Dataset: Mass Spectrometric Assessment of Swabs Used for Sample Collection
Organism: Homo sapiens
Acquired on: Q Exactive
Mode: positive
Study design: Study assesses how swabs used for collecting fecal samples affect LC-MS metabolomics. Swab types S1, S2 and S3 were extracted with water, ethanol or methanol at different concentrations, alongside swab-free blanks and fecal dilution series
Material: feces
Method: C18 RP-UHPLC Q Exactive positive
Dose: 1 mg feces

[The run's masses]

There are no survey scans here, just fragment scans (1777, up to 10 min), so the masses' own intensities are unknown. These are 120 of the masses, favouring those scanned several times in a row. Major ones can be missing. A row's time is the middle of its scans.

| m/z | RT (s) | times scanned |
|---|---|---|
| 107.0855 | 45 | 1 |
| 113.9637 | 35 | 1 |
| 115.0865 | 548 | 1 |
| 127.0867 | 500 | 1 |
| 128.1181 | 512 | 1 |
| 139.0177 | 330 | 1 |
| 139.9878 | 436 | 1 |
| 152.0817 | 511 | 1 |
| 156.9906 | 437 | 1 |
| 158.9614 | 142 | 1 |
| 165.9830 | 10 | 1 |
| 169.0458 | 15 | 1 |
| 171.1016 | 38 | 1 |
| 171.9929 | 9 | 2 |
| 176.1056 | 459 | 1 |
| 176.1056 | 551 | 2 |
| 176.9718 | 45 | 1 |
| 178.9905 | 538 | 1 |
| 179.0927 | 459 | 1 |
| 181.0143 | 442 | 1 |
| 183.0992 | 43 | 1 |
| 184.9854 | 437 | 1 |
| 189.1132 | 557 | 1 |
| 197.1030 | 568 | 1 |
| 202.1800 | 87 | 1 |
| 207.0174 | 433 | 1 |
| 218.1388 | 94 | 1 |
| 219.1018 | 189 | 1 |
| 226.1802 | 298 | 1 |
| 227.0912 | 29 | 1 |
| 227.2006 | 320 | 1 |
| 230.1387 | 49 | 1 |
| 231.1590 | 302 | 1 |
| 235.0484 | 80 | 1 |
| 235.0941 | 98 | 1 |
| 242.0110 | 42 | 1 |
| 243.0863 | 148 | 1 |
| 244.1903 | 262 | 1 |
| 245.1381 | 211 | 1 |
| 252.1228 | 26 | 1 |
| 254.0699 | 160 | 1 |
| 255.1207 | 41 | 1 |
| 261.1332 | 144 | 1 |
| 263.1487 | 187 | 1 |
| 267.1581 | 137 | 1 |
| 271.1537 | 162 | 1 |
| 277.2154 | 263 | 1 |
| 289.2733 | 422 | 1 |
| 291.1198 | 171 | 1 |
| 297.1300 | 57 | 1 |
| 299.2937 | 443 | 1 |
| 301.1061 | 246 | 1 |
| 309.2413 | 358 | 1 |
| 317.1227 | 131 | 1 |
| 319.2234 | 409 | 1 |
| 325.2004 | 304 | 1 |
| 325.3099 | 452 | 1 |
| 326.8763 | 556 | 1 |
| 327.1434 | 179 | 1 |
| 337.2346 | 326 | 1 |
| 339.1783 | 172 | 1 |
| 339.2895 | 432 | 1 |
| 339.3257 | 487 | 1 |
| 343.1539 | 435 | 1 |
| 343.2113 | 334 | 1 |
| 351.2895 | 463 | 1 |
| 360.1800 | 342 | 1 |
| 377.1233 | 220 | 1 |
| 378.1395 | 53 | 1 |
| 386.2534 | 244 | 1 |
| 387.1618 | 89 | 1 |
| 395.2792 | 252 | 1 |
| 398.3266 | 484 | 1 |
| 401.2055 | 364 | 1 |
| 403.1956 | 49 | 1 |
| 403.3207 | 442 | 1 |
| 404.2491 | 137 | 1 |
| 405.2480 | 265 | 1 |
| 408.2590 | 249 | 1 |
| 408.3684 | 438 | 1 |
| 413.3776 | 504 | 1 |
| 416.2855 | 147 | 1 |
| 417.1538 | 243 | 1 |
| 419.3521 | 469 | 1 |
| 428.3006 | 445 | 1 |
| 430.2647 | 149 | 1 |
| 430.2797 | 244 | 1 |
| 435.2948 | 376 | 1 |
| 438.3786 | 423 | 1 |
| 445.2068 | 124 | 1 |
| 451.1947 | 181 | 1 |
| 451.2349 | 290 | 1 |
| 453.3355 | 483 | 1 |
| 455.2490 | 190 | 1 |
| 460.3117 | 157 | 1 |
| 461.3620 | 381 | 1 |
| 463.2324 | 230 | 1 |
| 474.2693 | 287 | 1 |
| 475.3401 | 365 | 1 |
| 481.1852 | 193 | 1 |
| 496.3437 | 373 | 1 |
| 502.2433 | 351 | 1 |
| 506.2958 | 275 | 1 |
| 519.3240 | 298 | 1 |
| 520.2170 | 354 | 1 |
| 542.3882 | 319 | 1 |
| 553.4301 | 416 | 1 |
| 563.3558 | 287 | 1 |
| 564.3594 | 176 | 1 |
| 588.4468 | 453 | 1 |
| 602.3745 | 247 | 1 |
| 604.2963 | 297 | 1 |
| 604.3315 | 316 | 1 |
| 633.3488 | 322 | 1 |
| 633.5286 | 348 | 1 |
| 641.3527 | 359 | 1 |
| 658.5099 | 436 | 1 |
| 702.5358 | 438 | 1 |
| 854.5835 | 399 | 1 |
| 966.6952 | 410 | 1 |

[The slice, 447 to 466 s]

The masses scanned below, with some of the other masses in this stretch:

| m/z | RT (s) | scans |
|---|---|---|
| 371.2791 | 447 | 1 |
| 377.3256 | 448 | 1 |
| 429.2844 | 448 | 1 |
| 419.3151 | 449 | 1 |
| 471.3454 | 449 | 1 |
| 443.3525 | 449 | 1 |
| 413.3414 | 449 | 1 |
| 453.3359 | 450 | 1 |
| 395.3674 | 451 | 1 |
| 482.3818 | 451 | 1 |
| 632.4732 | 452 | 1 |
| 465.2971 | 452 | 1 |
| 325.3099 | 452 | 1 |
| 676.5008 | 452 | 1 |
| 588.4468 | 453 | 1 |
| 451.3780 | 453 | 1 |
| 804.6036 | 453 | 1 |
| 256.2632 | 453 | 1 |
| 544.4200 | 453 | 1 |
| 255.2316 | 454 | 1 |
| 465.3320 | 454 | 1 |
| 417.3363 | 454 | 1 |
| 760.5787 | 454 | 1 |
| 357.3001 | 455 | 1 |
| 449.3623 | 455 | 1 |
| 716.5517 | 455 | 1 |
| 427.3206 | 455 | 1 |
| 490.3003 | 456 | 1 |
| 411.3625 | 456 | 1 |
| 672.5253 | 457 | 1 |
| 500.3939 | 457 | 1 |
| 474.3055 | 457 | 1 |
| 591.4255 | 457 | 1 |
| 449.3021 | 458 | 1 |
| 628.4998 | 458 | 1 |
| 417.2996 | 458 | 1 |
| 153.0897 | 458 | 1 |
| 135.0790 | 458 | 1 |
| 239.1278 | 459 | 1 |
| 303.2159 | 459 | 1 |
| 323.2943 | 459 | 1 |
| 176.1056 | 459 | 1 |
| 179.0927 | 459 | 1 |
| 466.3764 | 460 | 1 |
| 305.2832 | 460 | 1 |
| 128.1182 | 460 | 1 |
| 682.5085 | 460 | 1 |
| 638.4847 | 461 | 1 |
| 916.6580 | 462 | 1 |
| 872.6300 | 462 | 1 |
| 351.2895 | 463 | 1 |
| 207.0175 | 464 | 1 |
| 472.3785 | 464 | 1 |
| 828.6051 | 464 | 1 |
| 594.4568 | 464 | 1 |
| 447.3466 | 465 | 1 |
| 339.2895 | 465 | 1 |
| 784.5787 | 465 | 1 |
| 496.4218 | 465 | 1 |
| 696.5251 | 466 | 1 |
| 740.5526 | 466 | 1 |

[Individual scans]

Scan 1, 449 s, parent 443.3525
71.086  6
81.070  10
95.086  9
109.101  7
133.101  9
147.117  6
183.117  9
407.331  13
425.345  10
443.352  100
Tentative composition C29H47O3+. This scan alone may not settle the call. (p = 0.86).
Peaks: 71.086: C5H11+; 81.070: C6H9+; 95.086: C7H11+; 109.101: C8H13+; 133.101: C10H13+; 147.117: C11H15+; 183.117: C14H15+; 407.331: C29H43O+; 443.352: C29H47O3+ precursor

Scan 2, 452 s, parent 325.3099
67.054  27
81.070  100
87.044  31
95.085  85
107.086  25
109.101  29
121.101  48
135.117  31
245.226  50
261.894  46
Tentatively the lipid FA 21:1 (C21H40O2, [M+H]+). (p = 0.66).
Peaks: 67.054: C5H7+; 81.070: C6H9+; 87.044: C4H7O2+; 95.085: C7H11+; 107.086: C8H11+; 109.101: C8H13+; 121.101: C9H13+; 135.117: C10H15+; 245.226: C18H29+

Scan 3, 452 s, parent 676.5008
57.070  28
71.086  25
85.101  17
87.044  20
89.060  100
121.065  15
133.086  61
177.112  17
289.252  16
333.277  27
[M+NH4]+ of C36H66O10; a weak lead is CCCCCCCCCCCCc1ccc(OCCOCCOCCOCCOCCOCCOCCOCCOCCO)cc1 or something close to it. (p = 0.52).
Possible structures for C36H66O10 [M+NH4]+ (probability): 31% CCCCCCCCCCCCc1ccc(OCCOCCOCCOCCOCCOCCOCCOCCOCCO)cc1; 69% something else
Peaks: 57.070: C4H9+; 71.086: C5H11+; 85.101: C6H13+; 87.044: C4H7O2+; 121.065: C8H9O+; 289.252: C20H33O+; 333.277: C22H37O2+

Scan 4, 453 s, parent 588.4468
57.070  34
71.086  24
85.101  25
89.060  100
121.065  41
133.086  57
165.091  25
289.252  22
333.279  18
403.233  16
[M+NH4]+ of C32H58O8; a weak lead is CCCCCCCCCCCCc1ccc(OCCOCCOCCOCCOCCOCCOCCO)cc1 or something close to it. (p = 0.52).
Possible structures for C32H58O8 [M+NH4]+ (probability): 9% CCCCCCCCCCCCc1ccc(OCCOCCOCCOCCOCCOCCOCCO)cc1; 3% CCCCCCCCCCC(C)c1ccc(OCCOCCOCCOCCOCCOCCOCCO)cc1 (in silico); 88% something else
Peaks: 57.070: C4H9+; 71.086: C5H11+; 85.101: C6H13+; 121.065: C8H9O+; 165.091: C10H13O2+; 289.252: C20H33O+; 403.233: C20H35O8+

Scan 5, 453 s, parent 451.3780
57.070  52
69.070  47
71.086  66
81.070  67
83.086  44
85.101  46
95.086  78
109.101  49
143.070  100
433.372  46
Small ions: 109.101 C8H13+, 95.086 C7H11+, 85.101 C6H13+, 83.086 C6H11+, 81.070 C6H9+, 71.086 C5H11+, 69.070 C5H9+, 57.070 C4H9+. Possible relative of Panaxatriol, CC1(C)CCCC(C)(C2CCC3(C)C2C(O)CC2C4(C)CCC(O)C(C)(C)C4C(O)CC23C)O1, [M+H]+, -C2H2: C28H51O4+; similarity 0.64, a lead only.

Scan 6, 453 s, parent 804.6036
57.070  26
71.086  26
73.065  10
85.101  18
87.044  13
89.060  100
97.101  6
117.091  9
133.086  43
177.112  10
[M+NH4]+ of C40H82O14; a weak lead is CCCCCCCCCCCCCCOCCOCCOCCOCCOCCOCCOCCOCCOCCOCCOCCOCCOCCO or something close to it. (p = 0.52).
Peaks: 57.070: C4H9+; 71.086: C5H11+; 73.065: C4H9O+; 85.101: C6H13+; 87.044: C4H7O2+; 89.060: C4H9O2+; 97.101: C7H13+; 117.091: C6H13O2+; 133.086: C6H13O3+; 177.112: C8H17O4+

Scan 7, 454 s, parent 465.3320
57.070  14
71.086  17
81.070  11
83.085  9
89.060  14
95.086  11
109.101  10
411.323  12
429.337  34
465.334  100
Ion C29H46NaO3+, likely [M+Na]+ of C29H46O3; structure open. (p = 0.77).
Possible structures for C29H46O3 [M+Na]+ (probability): 9% Testosterone decanoate, CCCCCCCCCC(=O)OC1CCC2C3CCC4=CC(=O)CCC4(C)C3CCC12C; 5% CC(=O)Oc1cc(C)c2c(c1)C=CC(C)(CCCC(C)CCCC(C)CCCC(C)C)O2; 4% Nandrolone undecanoate, CCCCCCCCCCC(=O)OC1CCC2C3CCC4=CC(=O)CCC4C3CCC12C; 82% something else
Peaks: 57.070: C4H9+; 71.086: C5H11+; 81.070: C6H9+; 83.085: C6H11+; 95.086: C7H11+; 109.101: C8H13+; 411.323: C26H44NaO2+; 429.337: C28H45O3+; 465.334: C29H46NaO3+ precursor

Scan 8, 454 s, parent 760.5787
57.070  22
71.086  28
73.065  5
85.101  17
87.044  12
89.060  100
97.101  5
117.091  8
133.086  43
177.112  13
[M+NH4]+ of C38H78O13; a weak lead is CCCCCCCCCCCCCCOCCOCCOCCOCCOCCOCCOCCOCCOCCOCCOCCOCCO or something close to it. (p = 0.53).
Peaks: 57.070: C4H9+; 71.086: C5H11+; 73.065: C4H9O+; 85.101: C6H13+; 87.044: C4H7O2+; 89.060: C4H9O2+; 97.101: C7H13+; 117.091: C6H13O2+; 133.086: C6H13O3+; 177.112: C8H17O4+

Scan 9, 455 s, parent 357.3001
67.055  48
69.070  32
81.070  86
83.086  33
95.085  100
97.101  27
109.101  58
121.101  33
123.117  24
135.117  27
Tentatively the lipid MG 18:1 (C21H40O4, [M+H]+). (p = 0.50).
Peaks: 67.055: C5H7+; 69.070: C5H9+; 81.070: C6H9+; 83.086: C6H11+; 95.085: C7H11+; 97.101: C7H13+; 109.101: C8H13+; 121.101: C9H13+; 123.117: C9H15+; 135.117: C10H15+

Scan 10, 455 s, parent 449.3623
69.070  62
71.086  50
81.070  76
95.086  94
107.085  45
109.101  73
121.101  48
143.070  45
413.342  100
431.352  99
Ion formula C28H49O4+; adduct and structure open. (p = 0.98).
Peaks: 69.070: C5H9+; 71.086: C5H11+; 81.070: C6H9+; 95.086: C7H11+; 107.085: C8H11+; 109.101: C8H13+; 121.101: C9H13+; 143.070: C7H11O3+; 413.342: C28H45O2+; 431.352: C28H47O3+

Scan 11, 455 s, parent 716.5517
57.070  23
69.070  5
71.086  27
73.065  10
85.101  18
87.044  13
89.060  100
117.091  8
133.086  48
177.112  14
[M+NH4]+ of C36H74O12; a weak lead is CCCCCCCCCCCCCCOCCOCCOCCOCCOCCOCCOCCOCCOCCOCCOCCO or something close to it. (p = 0.57). Likely class: Organooxygen compounds.
Peaks: 57.070: C4H9+; 69.070: C5H9+; 71.086: C5H11+; 73.065: C4H9O+; 85.101: C6H13+; 87.044: C4H7O2+; 89.060: C4H9O2+; 117.091: C6H13O2+; 133.086: C6H13O3+; 177.112: C8H17O4+

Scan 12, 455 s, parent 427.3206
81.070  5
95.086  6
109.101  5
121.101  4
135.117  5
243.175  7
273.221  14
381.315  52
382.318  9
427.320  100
Ion C28H43O3+, likely [M+H]+ of C28H42O3; structure open. (p = 0.96).
Possible structures for C28H42O3 [M+H]+ (probability): 31% CC1(C)CCCC2(C)C1CCC1(C)C3CCC4(C)CCC(C(=O)O)CC4C3=CC(=O)C12; 69% something else
Peaks: 81.070: C6H9+; 95.086: C7H11+; 109.101: C8H13+; 121.101: C9H13+; 135.117: C10H15+; 243.175: C17H23O+; 273.221: C19H29O+; 381.315: C27H41O+; 427.320: C28H43O3+ precursor

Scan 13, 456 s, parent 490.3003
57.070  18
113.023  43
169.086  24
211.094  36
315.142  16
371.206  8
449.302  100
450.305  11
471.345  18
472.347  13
Small ions: 113.023 C5H5O3+, 57.070 C4H9+.

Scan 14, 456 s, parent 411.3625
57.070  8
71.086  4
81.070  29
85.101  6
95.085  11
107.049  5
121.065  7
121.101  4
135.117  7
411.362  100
Ion formula C29H47O+; adduct and structure open. (p = 0.97).
Peaks: 57.070: C4H9+; 71.086: C5H11+; 81.070: C6H9+; 85.101: C6H13+; 95.085: C7H11+; 107.049: C7H7O+; 121.065: C8H9O+; 121.101: C9H13+; 135.117: C10H15+; 411.362: C29H47O+ precursor

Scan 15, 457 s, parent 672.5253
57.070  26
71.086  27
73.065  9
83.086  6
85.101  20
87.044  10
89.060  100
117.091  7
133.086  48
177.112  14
[M+NH4]+ of C34H70O11; a weak lead is CCCCCCCCCCCCCCOCCOCCOCCOCCOCCOCCOCCOCCOCCOCCO or something close to it. (p = 0.60).
Peaks: 57.070: C4H9+; 71.086: C5H11+; 73.065: C4H9O+; 83.086: C6H11+; 85.101: C6H13+; 87.044: C4H7O2+; 89.060: C4H9O2+; 117.091: C6H13O2+; 133.086: C6H13O3+; 177.112: C8H17O4+

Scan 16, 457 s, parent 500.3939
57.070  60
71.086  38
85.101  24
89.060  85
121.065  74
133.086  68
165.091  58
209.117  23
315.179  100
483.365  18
Ion formula C28H54NO6+; adduct and structure open. (p = 0.96).
Peaks: 57.070: C4H9+; 71.086: C5H11+; 85.101: C6H13+; 121.065: C8H9O+; 165.091: C10H13O2+; 209.117: C12H17O3+; 315.179: C16H27O6+

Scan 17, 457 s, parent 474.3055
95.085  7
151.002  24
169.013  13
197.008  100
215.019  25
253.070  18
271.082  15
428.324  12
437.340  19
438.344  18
Ion C24H44NO8+, likely [M+NH4]+ of C24H40O8; structure open. (p = 0.86).
Possible structures for C24H40O8 [M+NH4]+ (probability): 17% CC(C)COC(=O)C1C(C(=O)OCC(C)C)C(C(=O)OCC(C)C)C1C(=O)OCC(C)C; 6% CCCCOC(=O)C1C(C(=O)OCCCC)C(C(=O)OCCCC)C1C(=O)OCCCC (in silico); 77% something else
Peaks: 95.085: C7H11+; 169.013: C7H5O5+; 197.008: C8H5O6+; 215.019: C8H7O7+; 253.070: C12H13O6+

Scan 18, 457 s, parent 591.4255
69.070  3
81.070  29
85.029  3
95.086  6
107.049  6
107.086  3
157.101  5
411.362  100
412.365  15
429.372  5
[M+H]+ of C35H58O7; a weak lead is CCC(CCC(C)C1CCC2C3C(=O)C=C4CC(OC5OC(CO)C(O)C(O)C5O)CCC4(C)C3CCC12C)C(C)C or something close to it. (p = 0.67).
Peaks: 81.070: C6H9+; 95.086: C7H11+; 107.049: C7H7O+; 157.101: C12H13+; 411.362: C29H47O+; 429.372: C29H49O2+

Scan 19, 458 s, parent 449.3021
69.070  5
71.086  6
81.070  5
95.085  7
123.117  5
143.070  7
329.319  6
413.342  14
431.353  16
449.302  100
Appears at about the same time as scan 12, and together they fit one molecule, C28H42O3, as [M+H]+ there and [M+Na]+ here. That would make the ion C28H42NaO3+.
Peaks: 69.070: C5H9+; 71.086: C5H11+; 81.070: C6H9+; 95.085: C7H11+; 123.117: C9H15+; 143.070: C7H11O3+; 449.302: C28H42NaO3+ precursor

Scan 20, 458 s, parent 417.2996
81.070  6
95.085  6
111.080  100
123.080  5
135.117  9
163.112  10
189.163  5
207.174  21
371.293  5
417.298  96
Tentative composition C26H41O4+. (p = 0.65).
Peaks: 81.070: C6H9+; 95.085: C7H11+; 111.080: C7H11O+; 123.080: C8H11O+; 135.117: C10H15+; 163.112: C11H15O+; 189.163: C14H21+; 207.174: C14H23O+; 371.293: C25H39O2+; 417.298: C26H41O4+ precursor

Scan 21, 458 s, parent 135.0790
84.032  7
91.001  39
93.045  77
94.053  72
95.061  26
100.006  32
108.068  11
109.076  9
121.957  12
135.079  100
Mass differences fit HCN to 108.068. Small ions: 95.061 C5H7N2+, 93.045 C5H5N2+.

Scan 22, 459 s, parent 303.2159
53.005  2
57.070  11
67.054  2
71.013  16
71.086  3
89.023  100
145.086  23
Tentatively dibutyl 2-butoxybutanedioate, CCCCOC(=O)CC(OCCCC)C(=O)OCCCC (C16H30O5, [M+H]+). (p = 0.60).
Possible structures for C16H30O5 [M+H]+ (probability): 60% dibutyl 2-butoxybutanedioate, CCCCOC(=O)CC(OCCCC)C(=O)OCCCC; 9% bis(2-methylpropyl) 2-(2-methylpropoxy)butanedioate, CC(C)COC(=O)CC(OCC(C)C)C(=O)OCC(C)C; 31% something else
Peaks: 57.070: C4H9+; 71.013: C3H3O2+; 89.023: C3H5O3+; 145.086: C7H13O3+

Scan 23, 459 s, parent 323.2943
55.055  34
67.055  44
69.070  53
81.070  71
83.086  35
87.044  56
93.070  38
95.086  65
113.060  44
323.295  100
Ion formula C21H39O2+; adduct and structure open. (p = 1.00).
Peaks: 55.055: C4H7+; 67.055: C5H7+; 69.070: C5H9+; 81.070: C6H9+; 83.086: C6H11+; 87.044: C4H7O2+; 93.070: C7H9+; 95.086: C7H11+; 113.060: C6H9O2+; 323.295: C21H39O2+ precursor

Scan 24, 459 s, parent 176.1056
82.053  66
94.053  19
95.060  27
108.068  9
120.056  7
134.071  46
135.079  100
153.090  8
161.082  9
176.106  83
Unassigned.

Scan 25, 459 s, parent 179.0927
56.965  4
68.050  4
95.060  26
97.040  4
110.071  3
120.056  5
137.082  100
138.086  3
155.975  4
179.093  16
Ion formula C8H11N4O+; adduct and structure open. (p = 1.00).
Peaks: 95.060: C5H7N2+; 120.056: C6H6N3+; 137.082: C6H9N4+; 179.093: C8H11N4O+ precursor

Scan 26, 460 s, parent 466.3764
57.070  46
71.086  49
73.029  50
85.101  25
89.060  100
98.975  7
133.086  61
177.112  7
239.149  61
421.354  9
Ion C24H52NO7+, likely [M+NH4]+ of C24H48O7; structure open. (p = 0.90).
Possible structures for C24H48O7 [M+NH4]+ (probability): 7% CCCCCCCCCCCCCC(=O)OCCOCCOCCOCCOCCO; 7% CCCCCCCCCCCCCOCCOCCOCCOCCOCCOC=O (in silico); 4% CCCCCCCCCCCCOCCOCCOCCOCCOCCOC(C)=O; 82% something else
Peaks: 57.070: C4H9+; 71.086: C5H11+; 73.029: C3H5O2+; 85.101: C6H13+; 239.149: C10H23O6+; 421.354: C23H49O6+

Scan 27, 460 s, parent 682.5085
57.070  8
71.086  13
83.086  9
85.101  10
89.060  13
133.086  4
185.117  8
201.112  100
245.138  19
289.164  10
Tentative composition C35H72NO11+. (p = 0.58).
Peaks: 57.070: C4H9+; 71.086: C5H11+; 83.086: C6H11+; 85.101: C6H13+; 89.060: C4H9O2+; 133.086: C6H13O3+; 185.117: C10H17O3+; 201.112: C10H17O4+; 245.138: C12H21O5+; 289.164: C14H25O6+

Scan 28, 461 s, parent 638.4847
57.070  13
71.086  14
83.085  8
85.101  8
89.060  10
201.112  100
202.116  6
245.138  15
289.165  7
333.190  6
Tentative composition C33H68NO10+. (p = 0.54).
Peaks: 57.070: C4H9+; 71.086: C5H11+; 83.085: C6H11+; 85.101: C6H13+; 89.060: C4H9O2+; 201.112: C10H17O4+; 245.138: C12H21O5+; 289.165: C14H25O6+; 333.190: C16H29O7+

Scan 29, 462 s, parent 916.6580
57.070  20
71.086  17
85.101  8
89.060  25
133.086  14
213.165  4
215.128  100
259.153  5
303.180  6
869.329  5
Small ions: 89.060 C4H9O2+, 85.101 C6H13+, 71.086 C5H11+, 57.070 C4H9+. Possible markers: 89.060 (polyethylene glycol unit).

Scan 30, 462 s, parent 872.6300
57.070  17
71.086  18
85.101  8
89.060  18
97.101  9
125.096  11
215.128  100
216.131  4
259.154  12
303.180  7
Small ions: 97.101 C7H13+, 89.060 C4H9O2+, 85.101 C6H13+, 71.086 C5H11+, 57.070 C4H9+. Possible markers: 89.060 (polyethylene glycol unit).

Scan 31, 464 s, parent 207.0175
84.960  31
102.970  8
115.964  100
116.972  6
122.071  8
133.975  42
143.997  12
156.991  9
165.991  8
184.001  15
Likely inorganic or metal-containing ion. (p = 0.80)

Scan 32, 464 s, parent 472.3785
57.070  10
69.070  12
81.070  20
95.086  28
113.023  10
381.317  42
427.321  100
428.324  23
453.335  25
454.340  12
Ion C30H50NO3+, likely [M+NH4]+ of C30H46O3; structure open. (p = 0.71).
Peaks: 57.070: C4H9+; 69.070: C5H9+; 81.070: C6H9+; 95.086: C7H11+; 113.023: C5H5O3+; 381.317: C27H41O+; 427.321: C28H43O3+

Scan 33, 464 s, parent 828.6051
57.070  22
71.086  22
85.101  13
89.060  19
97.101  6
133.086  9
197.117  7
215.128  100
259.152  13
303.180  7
Small ions: 97.101 C7H13+, 89.060 C4H9O2+, 85.101 C6H13+, 71.086 C5H11+, 57.070 C4H9+. Possible markers: 89.060 (polyethylene glycol unit).

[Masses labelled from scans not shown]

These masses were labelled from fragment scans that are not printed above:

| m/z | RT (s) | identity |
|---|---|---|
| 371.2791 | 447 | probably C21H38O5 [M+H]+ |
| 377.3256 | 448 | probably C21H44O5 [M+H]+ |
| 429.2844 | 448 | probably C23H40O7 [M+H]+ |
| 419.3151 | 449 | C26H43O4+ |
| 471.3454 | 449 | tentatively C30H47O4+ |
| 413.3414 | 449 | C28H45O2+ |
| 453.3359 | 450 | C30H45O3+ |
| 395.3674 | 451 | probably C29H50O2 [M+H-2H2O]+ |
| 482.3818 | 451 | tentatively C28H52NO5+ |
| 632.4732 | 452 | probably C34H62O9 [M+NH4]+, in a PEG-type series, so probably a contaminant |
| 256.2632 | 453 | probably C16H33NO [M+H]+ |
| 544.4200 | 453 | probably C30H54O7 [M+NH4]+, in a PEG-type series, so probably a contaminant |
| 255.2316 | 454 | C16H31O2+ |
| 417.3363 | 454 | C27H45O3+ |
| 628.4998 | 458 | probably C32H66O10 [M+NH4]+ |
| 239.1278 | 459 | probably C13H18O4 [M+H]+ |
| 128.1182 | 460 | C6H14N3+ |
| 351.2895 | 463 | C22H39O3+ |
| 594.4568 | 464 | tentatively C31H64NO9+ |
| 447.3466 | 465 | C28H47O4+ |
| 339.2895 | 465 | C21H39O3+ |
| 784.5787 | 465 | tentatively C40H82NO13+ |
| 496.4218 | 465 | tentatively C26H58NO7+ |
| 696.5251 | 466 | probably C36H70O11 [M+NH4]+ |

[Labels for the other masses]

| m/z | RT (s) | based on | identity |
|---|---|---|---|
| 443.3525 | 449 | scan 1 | tentatively C29H47O3+ |
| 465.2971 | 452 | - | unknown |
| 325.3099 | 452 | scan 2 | tentatively FA 21:1, C21H40O2 [M+H]+ |
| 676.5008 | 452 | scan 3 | tentatively CCCCCCCCCCCCc1ccc(OCCOCCOCCOCCOCCOCCOCCOCCOCCO)cc1 or an isomer, C36H66O10 [M+NH4]+, usually a lab contaminant |
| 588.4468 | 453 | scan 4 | tentatively CCCCCCCCCCCCc1ccc(OCCOCCOCCOCCOCCOCCOCCO)cc1 or an isomer, C32H58O8 [M+NH4]+, usually a lab contaminant |
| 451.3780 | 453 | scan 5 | unknown |
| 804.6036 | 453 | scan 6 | tentatively CCCCCCCCCCCCCCOCCOCCOCCOCCOCCOCCOCCOCCOCCOCCOCCOCCOCCO or an isomer, C40H82O14 [M+NH4]+, usually a lab contaminant |
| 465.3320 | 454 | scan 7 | probably C29H46O3 [M+Na]+ |
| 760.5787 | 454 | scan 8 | tentatively CCCCCCCCCCCCCCOCCOCCOCCOCCOCCOCCOCCOCCOCCOCCOCCOCCO or an isomer, C38H78O13 [M+NH4]+, usually a lab contaminant |
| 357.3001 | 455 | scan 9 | tentatively MG 18:1, C21H40O4 [M+H]+ |
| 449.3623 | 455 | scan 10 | C28H49O4+ |
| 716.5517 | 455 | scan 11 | tentatively CCCCCCCCCCCCCCOCCOCCOCCOCCOCCOCCOCCOCCOCCOCCOCCO or an isomer, C36H74O12 [M+NH4]+, usually a lab contaminant |
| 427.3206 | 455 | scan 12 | probably C28H42O3 [M+H]+ |
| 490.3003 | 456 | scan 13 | unknown |
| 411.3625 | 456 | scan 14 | C29H47O+ |
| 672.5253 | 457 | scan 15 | tentatively CCCCCCCCCCCCCCOCCOCCOCCOCCOCCOCCOCCOCCOCCOCCO or an isomer, C34H70O11 [M+NH4]+, usually a lab contaminant |
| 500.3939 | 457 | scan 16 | C28H54NO6+, in a PEG-type series, so probably a contaminant |
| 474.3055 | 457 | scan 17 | probably C24H40O8 [M+NH4]+ |
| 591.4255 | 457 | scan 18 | tentatively CCC(CCC(C)C1CCC2C3C(=O)C=C4CC(OC5OC(CO)C(O)C(O)C5O)CCC4(C)C3CCC12C)C(C)C or an isomer, C35H58O7 [M+H]+ |
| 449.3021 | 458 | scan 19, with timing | probably [M+Na]+ of the molecule that gives 427.3206 (C28H42O3) |
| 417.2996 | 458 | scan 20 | tentatively C26H41O4+ |
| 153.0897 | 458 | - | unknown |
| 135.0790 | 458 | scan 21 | unknown |
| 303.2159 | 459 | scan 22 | tentatively dibutyl 2-butoxybutanedioate, C16H30O5 [M+H]+, usually a lab contaminant |
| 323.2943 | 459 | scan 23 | C21H39O2+ |
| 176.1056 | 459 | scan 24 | unknown |
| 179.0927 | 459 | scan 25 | C8H11N4O+ |
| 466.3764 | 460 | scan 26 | probably C24H48O7 [M+NH4]+ |
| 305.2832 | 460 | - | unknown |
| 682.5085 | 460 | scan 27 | tentatively C35H72NO11+ |
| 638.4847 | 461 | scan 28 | tentatively C33H68NO10+ |
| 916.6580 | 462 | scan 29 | unknown |
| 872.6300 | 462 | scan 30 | unknown |
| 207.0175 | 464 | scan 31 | probably an inorganic or metal-containing ion |
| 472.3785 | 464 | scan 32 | probably C30H46O3 [M+NH4]+ |
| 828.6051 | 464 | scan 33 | unknown |
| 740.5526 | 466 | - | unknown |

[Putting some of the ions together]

- At 455 s, 2 masses probably come from one molecule, C28H42O3: 427.3206 [M+H]+ and 449.3021 [M+Na]+.